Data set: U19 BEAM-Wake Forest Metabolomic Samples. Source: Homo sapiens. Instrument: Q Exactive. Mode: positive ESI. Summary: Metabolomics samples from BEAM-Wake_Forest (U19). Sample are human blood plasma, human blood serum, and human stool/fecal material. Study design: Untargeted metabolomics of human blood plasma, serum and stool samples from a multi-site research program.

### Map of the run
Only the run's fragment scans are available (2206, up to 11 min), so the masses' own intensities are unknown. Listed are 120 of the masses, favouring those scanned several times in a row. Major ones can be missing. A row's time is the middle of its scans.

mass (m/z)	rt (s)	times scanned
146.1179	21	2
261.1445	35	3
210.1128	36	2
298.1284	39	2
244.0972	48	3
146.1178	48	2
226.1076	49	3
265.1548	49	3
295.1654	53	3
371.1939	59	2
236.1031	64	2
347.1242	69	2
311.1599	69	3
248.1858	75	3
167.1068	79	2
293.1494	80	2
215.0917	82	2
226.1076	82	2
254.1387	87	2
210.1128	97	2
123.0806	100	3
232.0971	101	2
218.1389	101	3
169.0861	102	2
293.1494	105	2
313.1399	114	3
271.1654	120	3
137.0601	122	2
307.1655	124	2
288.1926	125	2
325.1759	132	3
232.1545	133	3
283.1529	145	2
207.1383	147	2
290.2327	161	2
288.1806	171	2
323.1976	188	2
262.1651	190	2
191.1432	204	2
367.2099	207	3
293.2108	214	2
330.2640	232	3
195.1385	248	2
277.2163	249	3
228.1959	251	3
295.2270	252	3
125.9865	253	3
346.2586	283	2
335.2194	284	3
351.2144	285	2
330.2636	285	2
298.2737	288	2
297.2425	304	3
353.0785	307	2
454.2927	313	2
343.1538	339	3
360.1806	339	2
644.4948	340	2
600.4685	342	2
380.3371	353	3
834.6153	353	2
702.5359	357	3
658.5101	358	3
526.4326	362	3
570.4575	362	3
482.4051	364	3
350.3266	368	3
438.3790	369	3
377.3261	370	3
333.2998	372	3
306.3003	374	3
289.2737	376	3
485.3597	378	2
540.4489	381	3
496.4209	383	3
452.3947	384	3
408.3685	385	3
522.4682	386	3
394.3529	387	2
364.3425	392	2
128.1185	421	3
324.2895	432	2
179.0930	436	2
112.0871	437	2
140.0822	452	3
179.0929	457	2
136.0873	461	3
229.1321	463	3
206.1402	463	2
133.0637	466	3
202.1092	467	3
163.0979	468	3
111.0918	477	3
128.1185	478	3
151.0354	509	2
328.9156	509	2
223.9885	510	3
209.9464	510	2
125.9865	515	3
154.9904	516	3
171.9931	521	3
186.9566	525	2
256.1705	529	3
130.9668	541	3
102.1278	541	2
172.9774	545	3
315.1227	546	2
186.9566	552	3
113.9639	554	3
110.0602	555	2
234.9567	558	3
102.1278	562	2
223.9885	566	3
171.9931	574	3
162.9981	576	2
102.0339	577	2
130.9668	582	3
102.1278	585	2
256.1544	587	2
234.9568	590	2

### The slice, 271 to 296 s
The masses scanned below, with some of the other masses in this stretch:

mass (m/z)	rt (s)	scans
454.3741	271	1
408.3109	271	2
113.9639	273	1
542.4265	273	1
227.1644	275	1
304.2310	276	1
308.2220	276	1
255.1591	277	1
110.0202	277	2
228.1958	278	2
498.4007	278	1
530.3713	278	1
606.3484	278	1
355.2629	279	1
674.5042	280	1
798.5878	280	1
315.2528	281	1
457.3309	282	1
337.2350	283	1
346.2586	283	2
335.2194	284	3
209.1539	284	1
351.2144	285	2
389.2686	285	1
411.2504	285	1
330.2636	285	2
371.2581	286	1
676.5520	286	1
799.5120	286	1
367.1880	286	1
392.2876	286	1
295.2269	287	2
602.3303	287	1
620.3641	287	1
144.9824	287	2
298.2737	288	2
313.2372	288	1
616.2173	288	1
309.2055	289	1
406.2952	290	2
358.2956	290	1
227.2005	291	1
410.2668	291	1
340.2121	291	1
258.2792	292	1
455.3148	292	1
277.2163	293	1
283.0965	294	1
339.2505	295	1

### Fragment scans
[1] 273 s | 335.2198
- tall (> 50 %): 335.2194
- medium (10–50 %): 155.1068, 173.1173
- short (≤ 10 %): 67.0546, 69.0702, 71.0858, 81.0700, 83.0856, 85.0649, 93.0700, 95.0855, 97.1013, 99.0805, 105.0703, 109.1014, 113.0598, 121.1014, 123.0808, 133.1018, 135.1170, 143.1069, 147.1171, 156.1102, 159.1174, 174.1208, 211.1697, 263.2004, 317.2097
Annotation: C18H32NaO4+; most likely C18H32O4 as [M+Na]+. No structure assigned. Confidence 0.72.
Fragment ions: 67.0546 C5H7+ | 69.0702 C5H9+ | 71.0858 C5H11+ | 81.0700 C6H9+ | 83.0856 C6H11+ | 85.0649 C5H9O+ | 93.0700 C7H9+ | 95.0855 C7H11+ | 97.1013 C7H13+ | 99.0805 C6H11O+ | 105.0703 C8H9+ | 109.1014 C8H13+ | 113.0598 C6H9O2+ | 121.1014 C9H13+ | 123.0808 C8H11O+ | 133.1018 C10H13+ | 135.1170 C10H15+ | 143.1069 C8H15O2+ (C10H17NaO2 lost) | 147.1171 C11H15+ | 155.1068 C9H15O2+ (C9H17NaO2 lost) | 159.1174 C12H15+ | 173.1173 C9H17O3+ (C9H15NaO lost) | 211.1697 C13H23O2+ (C5H9NaO2 lost) | 263.2004 C17H27O2+ | 317.2097 C18H30NaO3+ (H2O lost) | 335.2194 C18H32NaO4+ (precursor)

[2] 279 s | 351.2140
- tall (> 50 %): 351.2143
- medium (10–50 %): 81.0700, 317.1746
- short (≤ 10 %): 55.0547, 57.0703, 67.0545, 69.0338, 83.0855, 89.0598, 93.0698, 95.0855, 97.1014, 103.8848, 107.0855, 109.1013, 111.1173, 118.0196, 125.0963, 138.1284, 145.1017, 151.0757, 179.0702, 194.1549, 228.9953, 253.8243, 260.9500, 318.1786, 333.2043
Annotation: Ion formula probably C18H32NaO5+. Another ion of the same compound would help confirm this. Confidence 0.78.
Fragment ions: 55.0547 C4H7+ | 57.0703 C4H9+ | 67.0545 C5H7+ | 69.0338 C4H5O+ | 81.0700 C6H9+ | 83.0855 C6H11+ | 93.0698 C7H9+ | 95.0855 C7H11+ | 97.1014 C7H13+ | 107.0855 C8H11+ | 109.1013 C8H13+ | 111.1173 C8H15+ | 125.0963 C8H13O+ | 145.1017 C11H13+ | 151.0757 C9H11O2+ | 179.0702 C10H11O3+ | 333.2043 C18H30NaO4+ (H2O lost) | 351.2143 C18H32NaO5+ (precursor)

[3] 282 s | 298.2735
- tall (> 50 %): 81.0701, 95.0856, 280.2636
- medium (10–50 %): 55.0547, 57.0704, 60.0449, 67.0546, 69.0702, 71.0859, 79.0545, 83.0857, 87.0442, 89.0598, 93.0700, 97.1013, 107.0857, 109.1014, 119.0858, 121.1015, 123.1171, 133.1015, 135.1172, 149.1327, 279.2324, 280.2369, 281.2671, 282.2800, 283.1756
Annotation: Ion formula C18H36NO2+; adduct and structure open. Confidence 0.97.
Fragment ions: 55.0547 C4H7+ | 57.0704 C4H9+ | 60.0449 C2H6NO+ | 67.0546 C5H7+ | 69.0702 C5H9+ | 71.0859 C5H11+ | 79.0545 C6H7+ | 81.0701 C6H9+ | 83.0857 C6H11+ | 87.0442 C4H7O2+ | 93.0700 C7H9+ | 95.0856 C7H11+ | 97.1013 C7H13+ | 107.0857 C8H11+ | 109.1014 C8H13+ (C10H23NO2 lost) | 119.0858 C9H11+ | 121.1015 C9H13+ | 123.1171 C9H15+ (C9H21NO2 lost) | 133.1015 C10H13+ | 135.1172 C10H15+ | 149.1327 C11H17+ | 280.2636 C18H34NO+ (H2O lost)

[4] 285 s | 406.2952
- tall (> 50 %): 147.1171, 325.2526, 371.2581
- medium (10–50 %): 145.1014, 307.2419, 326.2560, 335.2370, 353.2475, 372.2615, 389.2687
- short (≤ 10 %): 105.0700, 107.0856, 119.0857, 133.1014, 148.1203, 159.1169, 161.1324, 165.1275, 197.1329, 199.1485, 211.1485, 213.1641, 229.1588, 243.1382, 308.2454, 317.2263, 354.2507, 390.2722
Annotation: Ion formula C24H40NO4+; adduct and structure open. Confidence 1.00.
Fragment ions: 107.0856 C8H11+ | 133.1014 C10H13+ | 145.1014 C11H13+ | 147.1171 C11H15+ | 159.1169 C12H15+ | 161.1324 C12H17+ | 165.1275 C11H17O+ | 199.1485 C15H19+ | 211.1485 C16H19+ | 213.1641 C16H21+ (C8H19NO4 lost) | 307.2419 C23H31+ | 325.2526 C23H33O+ | 335.2370 C24H31O+ | 353.2475 C24H33O2+ (2 H2O + NH3 lost) | 371.2581 C24H35O3+ (H2O + NH3 lost) | 389.2687 C24H37O4+ (NH3 lost)

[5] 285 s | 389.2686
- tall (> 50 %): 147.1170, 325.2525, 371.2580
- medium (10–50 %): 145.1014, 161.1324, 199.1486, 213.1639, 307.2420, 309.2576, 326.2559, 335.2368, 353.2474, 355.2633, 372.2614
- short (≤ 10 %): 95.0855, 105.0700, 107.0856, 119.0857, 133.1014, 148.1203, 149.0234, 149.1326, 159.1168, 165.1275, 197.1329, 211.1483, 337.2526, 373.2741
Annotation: Ion formula C24H37O4+; adduct and structure open. Confidence 1.00.
Fragment ions: 95.0855 C7H11+ | 105.0700 C8H9+ | 107.0856 C8H11+ | 119.0857 C9H11+ | 133.1014 C10H13+ | 145.1014 C11H13+ | 147.1170 C11H15+ | 149.0234 C8H5O3+ | 149.1326 C11H17+ | 159.1168 C12H15+ | 161.1324 C12H17+ | 165.1275 C11H17O+ | 197.1329 C15H17+ (C9H20O4 lost) | 199.1486 C15H19+ (C9H18O4 lost) | 211.1483 C16H19+ (C8H18O4 lost) | 213.1639 C16H21+ (C8H16O4 lost) | 307.2420 C23H31+ | 309.2576 C23H33+ (CH4O4 lost) | 325.2525 C23H33O+ (CH2O2 + H2O lost) | 335.2368 C24H31O+ (3 H2O lost) | 353.2474 C24H33O2+ (2 H2O lost) | 371.2580 C24H35O3+ (H2O lost)

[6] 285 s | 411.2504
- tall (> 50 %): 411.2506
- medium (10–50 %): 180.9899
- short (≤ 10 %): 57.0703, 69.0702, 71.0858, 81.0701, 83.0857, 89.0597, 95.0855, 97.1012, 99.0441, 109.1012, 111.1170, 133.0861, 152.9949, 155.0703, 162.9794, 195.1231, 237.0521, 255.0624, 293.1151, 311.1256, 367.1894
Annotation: C24H36NaO4+; most likely C24H36O4 as [M+Na]+. No structure assigned. Another ion of the same compound would help confirm this. Confidence 0.82.
Fragment ions: 57.0703 C4H9+ | 69.0702 C5H9+ | 71.0858 C5H11+ | 81.0701 C6H9+ | 83.0857 C6H11+ | 95.0855 C7H11+ | 97.1012 C7H13+ | 99.0441 C5H7O2+ | 109.1012 C8H13+ | 111.1170 C8H15+ | 155.0703 C8H11O3+ | 255.0624 C13H12NaO4+ (C11H24 lost) | 311.1256 C17H20NaO4+ (C7H16 lost) | 367.1894 C21H28NaO4+ (C3H8 lost) | 411.2506 C24H36NaO4+ (precursor)

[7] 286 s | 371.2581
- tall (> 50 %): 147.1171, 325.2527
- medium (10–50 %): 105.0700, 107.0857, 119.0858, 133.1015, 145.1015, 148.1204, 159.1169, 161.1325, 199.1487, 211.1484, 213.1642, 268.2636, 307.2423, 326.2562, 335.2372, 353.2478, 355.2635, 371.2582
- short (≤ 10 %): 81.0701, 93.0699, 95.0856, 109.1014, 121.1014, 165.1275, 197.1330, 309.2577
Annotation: Ion formula C24H35O3+; adduct and structure open. Confidence 1.00.
Fragment ions: 81.0701 C6H9+ | 93.0699 C7H9+ | 95.0856 C7H11+ | 105.0700 C8H9+ | 107.0857 C8H11+ | 109.1014 C8H13+ | 119.0858 C9H11+ | 121.1014 C9H13+ | 133.1015 C10H13+ | 145.1015 C11H13+ | 147.1171 C11H15+ | 159.1169 C12H15+ | 161.1325 C12H17+ | 165.1275 C11H17O+ | 197.1330 C15H17+ (C9H18O3 lost) | 199.1487 C15H19+ (C9H16O3 lost) | 211.1484 C16H19+ (C8H16O3 lost) | 213.1642 C16H21+ (C8H14O3 lost) | 307.2423 C23H31+ (CH2O2 + H2O lost) | 309.2577 C23H33+ (CH2O3 lost) | 325.2527 C23H33O+ (CH2O2 lost) | 335.2372 C24H31O+ (2 H2O lost) | 353.2478 C24H33O2+ (H2O lost) | 371.2582 C24H35O3+ (precursor)

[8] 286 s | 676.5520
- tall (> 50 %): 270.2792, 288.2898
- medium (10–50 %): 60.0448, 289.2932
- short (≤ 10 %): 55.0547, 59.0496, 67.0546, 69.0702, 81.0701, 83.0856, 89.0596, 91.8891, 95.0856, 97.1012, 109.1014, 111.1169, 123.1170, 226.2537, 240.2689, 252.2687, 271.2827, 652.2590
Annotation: Ion formula probably C41H74NO6+. Confidence 0.50.
Fragment ions: 60.0448 C2H6NO+ | 240.2689 C16H34N+ | 270.2792 C17H36NO+ | 288.2898 C17H38NO2+

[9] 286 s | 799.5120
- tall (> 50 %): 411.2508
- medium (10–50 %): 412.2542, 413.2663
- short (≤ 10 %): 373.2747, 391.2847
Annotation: Appears at about the same time as scan 6, and the two masses fit one molecule, C24H36O4, as [M+Na]+ there and [2M+Na]+ here. The ion is then C48H72NaO8+.
Fragment ions: 411.2508 C24H36NaO4+ | 413.2663 C24H38NaO4+

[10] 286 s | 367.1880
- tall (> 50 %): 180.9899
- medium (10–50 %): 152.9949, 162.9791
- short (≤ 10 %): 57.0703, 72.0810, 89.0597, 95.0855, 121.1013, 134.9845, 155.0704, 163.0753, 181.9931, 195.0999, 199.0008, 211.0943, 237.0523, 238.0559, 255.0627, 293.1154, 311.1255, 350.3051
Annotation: C18H32KO5+; most likely C18H32O5 as [M+K]+. No structure assigned. Another ion of the same compound would help confirm this. Confidence 0.89.
Fragment ions: 134.9845 C5H4KO2+ | 152.9949 C5H6KO3+ | 162.9791 C6H4KO3+ | 180.9899 C6H6KO4+ (C12H26O lost) | 237.0523 C10H14KO4+ (C8H18O lost) | 255.0627 C10H16KO5+ (C8H16 lost)

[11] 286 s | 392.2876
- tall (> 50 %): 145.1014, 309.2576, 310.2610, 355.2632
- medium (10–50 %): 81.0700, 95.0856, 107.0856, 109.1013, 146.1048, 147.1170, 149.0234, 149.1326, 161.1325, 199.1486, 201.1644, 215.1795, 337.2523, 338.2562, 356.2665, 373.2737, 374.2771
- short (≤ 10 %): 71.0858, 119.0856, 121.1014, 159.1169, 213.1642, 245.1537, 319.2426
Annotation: [M+H]+ of C24H38O4; probably 12-Ketolithocholic acid, CC(CCC(=O)O)C1CCC2C3CCC4CC(O)CCC4(C)C3CC(=O)C12C or a near isomer. The selected precursor is its M+1 isotope peak. Confidence 0.78.

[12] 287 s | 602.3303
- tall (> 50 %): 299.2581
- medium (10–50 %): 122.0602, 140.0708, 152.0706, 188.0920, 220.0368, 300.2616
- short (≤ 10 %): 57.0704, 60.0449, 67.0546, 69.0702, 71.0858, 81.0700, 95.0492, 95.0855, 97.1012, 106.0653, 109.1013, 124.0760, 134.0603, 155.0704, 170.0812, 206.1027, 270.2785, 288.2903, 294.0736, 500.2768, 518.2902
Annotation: By mass alone: 170.0812 C8H12NO3+, 155.0704 C8H11O3+, 152.0706 C8H10NO2+, 140.0708 C7H10NO2+, 122.0602 C7H8NO+, 109.1013 C8H13+, 106.0653 C7H8N+, 97.1012 C7H13+, 95.0855 C7H11+, 81.0700 C6H9+, 57.0704 C4H9+. Ranked ion formulas (unconfirmed): C31H49NNaO9+, score 0.18. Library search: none.

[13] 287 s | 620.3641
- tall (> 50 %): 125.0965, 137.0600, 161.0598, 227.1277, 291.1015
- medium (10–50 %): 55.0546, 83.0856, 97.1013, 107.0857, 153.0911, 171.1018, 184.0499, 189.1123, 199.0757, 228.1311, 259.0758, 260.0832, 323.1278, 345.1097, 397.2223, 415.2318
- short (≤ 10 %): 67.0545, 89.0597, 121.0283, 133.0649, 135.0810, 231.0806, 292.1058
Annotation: Ion formula probably C30H54NO12+.
Fragment ions: 55.0546 C4H7+ | 67.0545 C5H7+ | 83.0856 C6H11+ | 89.0597 C4H9O2+ | 97.1013 C7H13+ | 107.0857 C8H11+ | 121.0283 C7H5O2+ | 125.0965 C8H13O+ | 133.0649 C9H9O+ | 135.0810 C9H11O+ | 137.0600 C8H9O2+ | 153.0911 C9H13O2+ | 161.0598 C10H9O2+ | 171.1018 C9H15O3+ | 189.1123 C9H17O4+ | 199.0757 C13H11O2+ | 227.1277 C12H19O4+ | 231.0806 C17H11O+ | 259.0758 C18H11O2+ | 260.0832 C18H12O2+• | 291.1015 C19H15O3+ | 323.1278 C20H19O4+ | 397.2223 C21H33O7+

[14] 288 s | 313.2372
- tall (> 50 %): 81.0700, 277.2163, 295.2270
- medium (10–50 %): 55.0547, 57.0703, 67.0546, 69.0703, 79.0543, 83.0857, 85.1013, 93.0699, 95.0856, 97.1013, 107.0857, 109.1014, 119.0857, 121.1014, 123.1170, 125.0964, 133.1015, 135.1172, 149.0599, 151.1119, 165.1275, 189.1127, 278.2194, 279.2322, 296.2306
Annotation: This mass peaks at the same time as that of scan 1, and together they fit one molecule, C18H32O4, as [M+Na]+ there and [M+H]+ here. So this ion is probably C18H33O4+.
Fragment ions: 55.0547 C4H7+ | 57.0703 C4H9+ | 67.0546 C5H7+ | 69.0703 C5H9+ | 79.0543 C6H7+ | 81.0700 C6H9+ | 83.0857 C6H11+ | 85.1013 C6H13+ | 93.0699 C7H9+ | 95.0856 C7H11+ | 97.1013 C7H13+ | 107.0857 C8H11+ | 109.1014 C8H13+ | 119.0857 C9H11+ | 121.1014 C9H13+ (C9H20O4 lost) | 123.1170 C9H15+ (C9H18O4 lost) | 125.0964 C8H13O+ (C10H20O3 lost) | 133.1015 C10H13+ | 135.1172 C10H15+ (C8H18O4 lost) | 151.1119 C10H15O+ (C8H18O3 lost) | 165.1275 C11H17O+ (C7H16O3 lost) | 189.1127 C9H17O4+ (C9H16 lost) | 277.2163 C18H29O2+ (2 H2O lost) | 295.2270 C18H31O3+ (H2O lost)

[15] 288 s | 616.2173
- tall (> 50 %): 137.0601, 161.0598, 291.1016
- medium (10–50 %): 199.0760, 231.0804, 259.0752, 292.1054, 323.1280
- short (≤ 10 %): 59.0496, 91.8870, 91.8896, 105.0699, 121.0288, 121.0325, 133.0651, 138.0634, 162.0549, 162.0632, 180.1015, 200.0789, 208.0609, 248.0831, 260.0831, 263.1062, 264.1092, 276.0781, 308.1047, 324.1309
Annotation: Likely Quiquesetinerviusin a, COc1cc(C2Oc3c(OC)cc(C=CCOC(=O)c4ccc(O)cc4)cc3C2COC(=O)c2ccc(O)cc2)ccc1O (C34H30O10, [M+NH4]+). Confidence 0.74.
Fragment ions: 121.0288 C7H5O2+ | 133.0651 C9H9O+ | 137.0601 C8H9O2+ | 161.0598 C10H9O2+ | 199.0760 C13H11O2+ | 208.0609 C10H10NO4+ | 231.0804 C17H11O+ | 259.0752 C18H11O2+ | 263.1062 C18H15O2+ | 291.1016 C19H15O3+ | 323.1280 C20H19O4+
Candidates for C34H30O10 [M+NH4]+, with the chance of each: Quiquesetinerviusin a, COc1cc(C2Oc3c(OC)cc(C=CCOC(=O)c4ccc(O)cc4)cc3C2COC(=O)c2ccc(O)cc2)ccc1O (0.74) | other (0.26)

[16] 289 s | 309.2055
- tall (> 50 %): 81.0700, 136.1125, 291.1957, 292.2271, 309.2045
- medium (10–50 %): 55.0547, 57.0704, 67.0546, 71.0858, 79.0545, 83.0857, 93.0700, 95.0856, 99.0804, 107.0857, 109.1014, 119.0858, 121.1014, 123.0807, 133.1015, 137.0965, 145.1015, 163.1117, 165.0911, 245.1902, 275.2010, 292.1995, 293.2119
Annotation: Losses from the precursor: H2O to 291.1957, CH2O2 + H2O to 245.1902. By mass alone: 163.1117 C11H15O+, 145.1015 C11H13+, 137.0965 C9H13O+, 136.1125 C9H14N+, 133.1015 C10H13+, 123.0807 C8H11O+, 121.1014 C9H13+, 119.0858 C9H11+, 109.1014 C8H13+, 107.0857 C8H11+, 99.0804 C6H11O+, 95.0856 C7H11+, 93.0700 C7H9+, 83.0857 C6H11+, 81.0700 C6H9+, 79.0545 C6H7+, 71.0858 C5H11+, 67.0546 C5H7+, 57.0704 C4H9+, 55.0547 C4H7+. No formula scored well. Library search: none.

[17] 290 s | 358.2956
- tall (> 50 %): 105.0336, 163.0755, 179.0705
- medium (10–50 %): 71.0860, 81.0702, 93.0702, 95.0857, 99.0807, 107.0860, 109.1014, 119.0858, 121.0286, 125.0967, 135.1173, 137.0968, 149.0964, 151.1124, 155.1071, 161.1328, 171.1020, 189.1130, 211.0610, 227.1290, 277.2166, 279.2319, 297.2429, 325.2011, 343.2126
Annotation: Ion formula probably C20H40NO4+. Confidence 0.77.
Fragment ions: 71.0860 C5H11+ | 81.0702 C6H9+ | 93.0702 C7H9+ | 95.0857 C7H11+ | 99.0807 C6H11O+ | 105.0336 C7H5O+ | 107.0860 C8H11+ | 109.1014 C8H13+ | 119.0858 C9H11+ | 121.0286 C7H5O2+ | 125.0967 C8H13O+ | 135.1173 C10H15+ | 137.0968 C9H13O+ | 149.0964 C10H13O+ | 151.1124 C10H15O+ | 155.1071 C9H15O2+ | 161.1328 C12H17+ | 163.0755 C10H11O2+ | 171.1020 C9H15O3+ (C11H25NO lost) | 189.1130 C9H17O4+ (C11H23N lost) | 277.2166 C18H29O2+ | 279.2319 C18H31O2+ | 297.2429 C18H33O3+ (C2H7NO lost)

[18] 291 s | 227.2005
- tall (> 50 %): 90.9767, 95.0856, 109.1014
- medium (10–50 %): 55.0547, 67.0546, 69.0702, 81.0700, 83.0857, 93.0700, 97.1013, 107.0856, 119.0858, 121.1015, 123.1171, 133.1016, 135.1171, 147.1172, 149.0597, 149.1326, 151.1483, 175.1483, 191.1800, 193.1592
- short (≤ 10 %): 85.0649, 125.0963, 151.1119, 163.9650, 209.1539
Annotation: C14H27O2+; most likely C14H26O2 as [M+H]+. No structure assigned. Confidence 0.95.
Fragment ions: 55.0547 C4H7+ (C10H20O2 lost) | 67.0546 C5H7+ (C9H20O2 lost) | 69.0702 C5H9+ (C9H18O2 lost) | 81.0700 C6H9+ (C8H18O2 lost) | 83.0857 C6H11+ (C8H16O2 lost) | 85.0649 C5H9O+ (C9H18O lost) | 93.0700 C7H9+ | 95.0856 C7H11+ (C7H16O2 lost) | 97.1013 C7H13+ (C7H14O2 lost) | 107.0856 C8H11+ | 109.1014 C8H13+ (C6H14O2 lost) | 119.0858 C9H11+ | 121.1015 C9H13+ | 123.1171 C9H15+ (C5H12O2 lost) | 125.0963 C8H13O+ (C6H14O lost) | 147.1172 C11H15+ | 149.1326 C11H17+ | 151.1483 C11H19+ (C3H8O2 lost) | 175.1483 C13H19+ | 191.1800 C14H23+ (2 H2O lost) | 193.1592 C13H21O+

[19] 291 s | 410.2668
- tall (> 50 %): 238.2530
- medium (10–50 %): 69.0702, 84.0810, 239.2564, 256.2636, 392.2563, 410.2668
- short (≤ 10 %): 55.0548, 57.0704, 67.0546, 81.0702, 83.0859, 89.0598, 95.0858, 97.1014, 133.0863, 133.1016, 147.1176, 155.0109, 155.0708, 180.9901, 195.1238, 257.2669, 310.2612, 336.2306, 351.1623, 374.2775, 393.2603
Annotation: Likely the lipid LPE O-14:1 (C19H40NO6P, [M+H]+). Confidence 0.90.
Fragment ions: 55.0548 C4H7+ | 57.0704 C4H9+ | 67.0546 C5H7+ | 69.0702 C5H9+ | 81.0702 C6H9+ | 83.0859 C6H11+ | 84.0810 C5H10N+ | 89.0598 C4H9O2+ | 95.0858 C7H11+ | 97.1014 C7H13+ | 133.0863 C6H13O3+ | 133.1016 C10H13+ | 147.1176 C11H15+ | 155.0109 C3H8O5P+ | 155.0708 C8H11O3+ | 180.9901 C4H6O6P+ | 238.2530 C16H32N+ (C3H9O6P lost) | 256.2636 C16H34NO+ (C3H7O5P lost) | 336.2306 C16H35NO4P+ (C3H6O2 lost) | 392.2563 C19H39NO5P+ (H2O lost) | 410.2668 C19H41NO6P+ (precursor)

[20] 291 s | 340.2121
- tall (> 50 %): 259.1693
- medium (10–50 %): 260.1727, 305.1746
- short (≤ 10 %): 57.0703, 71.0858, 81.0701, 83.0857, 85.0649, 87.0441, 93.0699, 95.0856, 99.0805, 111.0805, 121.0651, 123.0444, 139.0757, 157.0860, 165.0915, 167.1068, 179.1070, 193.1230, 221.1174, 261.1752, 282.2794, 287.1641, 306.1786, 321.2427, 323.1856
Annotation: Ion formula C18H30NO5+; adduct and structure open. Confidence 0.99.
Fragment ions: 71.0858 C5H11+ | 93.0699 C7H9+ | 139.0757 C8H11O2+ | 157.0860 C8H13O3+ (C10H17NO2 lost) | 167.1068 C10H15O2+ (C8H15NO3 lost) | 179.1070 C11H15O2+ (C7H15NO3 lost) | 221.1174 C13H17O3+ (C5H13NO2 lost) | 259.1693 C17H23O2+ | 287.1641 C18H23O3+ (2 H2O + NH3 lost) | 305.1746 C18H25O4+ (H2O + NH3 lost) | 323.1856 C18H27O5+ (NH3 lost)

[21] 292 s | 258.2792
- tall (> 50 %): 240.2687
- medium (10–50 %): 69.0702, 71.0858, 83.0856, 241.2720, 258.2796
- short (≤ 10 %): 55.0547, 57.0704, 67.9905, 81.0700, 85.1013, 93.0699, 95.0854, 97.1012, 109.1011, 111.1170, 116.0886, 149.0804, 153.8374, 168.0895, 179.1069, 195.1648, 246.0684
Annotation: C16H36NO+; most likely C16H35NO as [M+H]+. No structure assigned. Confidence 0.96.
Fragment ions: 55.0547 C4H7+ | 57.0704 C4H9+ | 69.0702 C5H9+ | 71.0858 C5H11+ (C11H25NO lost) | 81.0700 C6H9+ | 83.0856 C6H11+ | 85.1013 C6H13+ (C10H23NO lost) | 95.0854 C7H11+ | 97.1012 C7H13+ | 109.1011 C8H13+ | 111.1170 C8H15+ | 240.2687 C16H34N+ (H2O lost) | 258.2796 C16H36NO+ (precursor)
Candidates for C16H35NO [M+H]+, with the chance of each: 1-aminohexadecan-2-ol, CCCCCCCCCCCCCCC(O)CN (0.22) | CCCCCCCCCCCCC(O)CCCN (in silico) (0.03) | other (0.75)

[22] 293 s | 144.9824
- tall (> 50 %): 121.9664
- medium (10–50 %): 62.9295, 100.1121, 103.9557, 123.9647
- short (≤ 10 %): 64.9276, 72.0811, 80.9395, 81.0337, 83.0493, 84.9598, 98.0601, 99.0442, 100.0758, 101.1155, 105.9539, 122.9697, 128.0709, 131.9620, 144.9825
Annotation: Likely inorganic or metal-containing ion. Confidence 0.80.

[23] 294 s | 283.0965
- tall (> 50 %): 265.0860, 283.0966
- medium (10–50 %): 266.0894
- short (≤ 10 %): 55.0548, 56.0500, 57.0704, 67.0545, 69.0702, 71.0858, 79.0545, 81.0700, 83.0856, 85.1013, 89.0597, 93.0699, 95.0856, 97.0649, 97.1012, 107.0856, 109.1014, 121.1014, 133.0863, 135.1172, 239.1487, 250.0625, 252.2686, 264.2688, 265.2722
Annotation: Ion formula C17H15O4+; adduct and structure open. Confidence 1.00.
Fragment ions: 55.0548 C4H7+ | 67.0545 C5H7+ | 69.0702 C5H9+ | 79.0545 C6H7+ | 81.0700 C6H9+ | 93.0699 C7H9+ (C10H6O4 lost) | 265.0860 C17H13O3+ (H2O lost) | 283.0966 C17H15O4+ (precursor)

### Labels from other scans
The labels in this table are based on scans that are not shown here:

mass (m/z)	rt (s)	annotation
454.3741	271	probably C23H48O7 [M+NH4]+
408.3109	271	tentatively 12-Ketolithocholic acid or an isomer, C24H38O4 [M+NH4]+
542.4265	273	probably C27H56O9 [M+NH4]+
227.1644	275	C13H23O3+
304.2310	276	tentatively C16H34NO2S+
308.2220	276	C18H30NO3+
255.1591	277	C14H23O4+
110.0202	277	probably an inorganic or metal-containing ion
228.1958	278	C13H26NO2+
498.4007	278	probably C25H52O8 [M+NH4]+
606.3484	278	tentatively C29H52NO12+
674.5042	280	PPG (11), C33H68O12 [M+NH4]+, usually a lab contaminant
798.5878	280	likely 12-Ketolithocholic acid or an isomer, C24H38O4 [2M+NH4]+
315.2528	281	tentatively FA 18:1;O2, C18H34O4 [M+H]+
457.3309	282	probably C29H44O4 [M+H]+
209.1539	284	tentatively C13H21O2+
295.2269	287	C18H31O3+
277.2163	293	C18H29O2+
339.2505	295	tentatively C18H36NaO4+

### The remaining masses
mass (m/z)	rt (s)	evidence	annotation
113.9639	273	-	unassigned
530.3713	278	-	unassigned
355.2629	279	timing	probably [M+H-2H2O]+ of the molecule that gives 798.5878 (likely 12-Ketolithocholic acid or an isomer)
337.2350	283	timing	probably [M+Na]+ of the molecule that gives 315.2528 (tentatively FA 18:1;O2)
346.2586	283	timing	probably [M+NH4]+ of the molecule that gives 367.1880 (C18H32O5)
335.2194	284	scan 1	probably C18H32O4 [M+Na]+
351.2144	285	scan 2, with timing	probably [M+Na]+ of the molecule that gives 367.1880 (C18H32O5)
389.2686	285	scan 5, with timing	probably [M+H]+ of the molecule that gives 411.2504 (C24H36O4)
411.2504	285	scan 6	probably C24H36O4 [M+Na]+
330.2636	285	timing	probably [M+NH4]+ of the molecule that gives 335.2194 (C18H32O4)
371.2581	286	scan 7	C24H35O3+
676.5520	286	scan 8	tentatively C41H74NO6+
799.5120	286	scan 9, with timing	probably [2M+Na]+ of the molecule that gives 411.2504 (C24H36O4)
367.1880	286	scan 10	probably C18H32O5 [M+K]+
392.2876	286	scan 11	perhaps an isotope peak of C24H39O4+
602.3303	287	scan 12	unassigned
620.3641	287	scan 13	tentatively C30H54NO12+
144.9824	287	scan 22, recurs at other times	probably an inorganic or metal-containing ion (perhaps background, or a peak's tail)
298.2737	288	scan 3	C18H36NO2+
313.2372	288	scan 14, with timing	probably [M+H]+ of the molecule that gives 335.2194 (C18H32O4)
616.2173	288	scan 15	likely Quiquesetinerviusin a, C34H30O10 [M+NH4]+
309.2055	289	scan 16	unassigned
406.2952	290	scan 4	C24H40NO4+
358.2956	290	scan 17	tentatively C20H40NO4+
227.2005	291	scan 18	probably C14H26O2 [M+H]+
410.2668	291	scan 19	likely LPE O-14:1, C19H40NO6P [M+H]+
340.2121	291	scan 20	C18H30NO5+
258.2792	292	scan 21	probably C16H35NO [M+H]+
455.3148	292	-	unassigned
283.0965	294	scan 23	C17H15O4+

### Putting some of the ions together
- At 280 s, 2 masses probably come from one molecule, likely 12-Ketolithocholic acid or an isomer (C24H38O4): 798.5878 [2M+NH4]+ and 355.2629 [M+H-2H2O]+.
- At 281 s, 2 masses probably come from one molecule, tentatively FA 18:1;O2 (C18H34O4): 315.2528 [M+H]+ and 337.2350 [M+Na]+.
- At 284 s, 3 masses probably come from one molecule, C18H32O4: 335.2194 [M+Na]+, 313.2372 [M+H]+ and 330.2636 [M+NH4]+.
- At 285 s, 3 masses probably come from one molecule, C24H36O4: 411.2504 [M+Na]+, 389.2686 [M+H]+ and 799.5120 [2M+Na]+.
- At 286 s, 3 masses probably come from one molecule, C18H32O5: 367.1880 [M+K]+, 351.2144 [M+Na]+ and 346.2586 [M+NH4]+.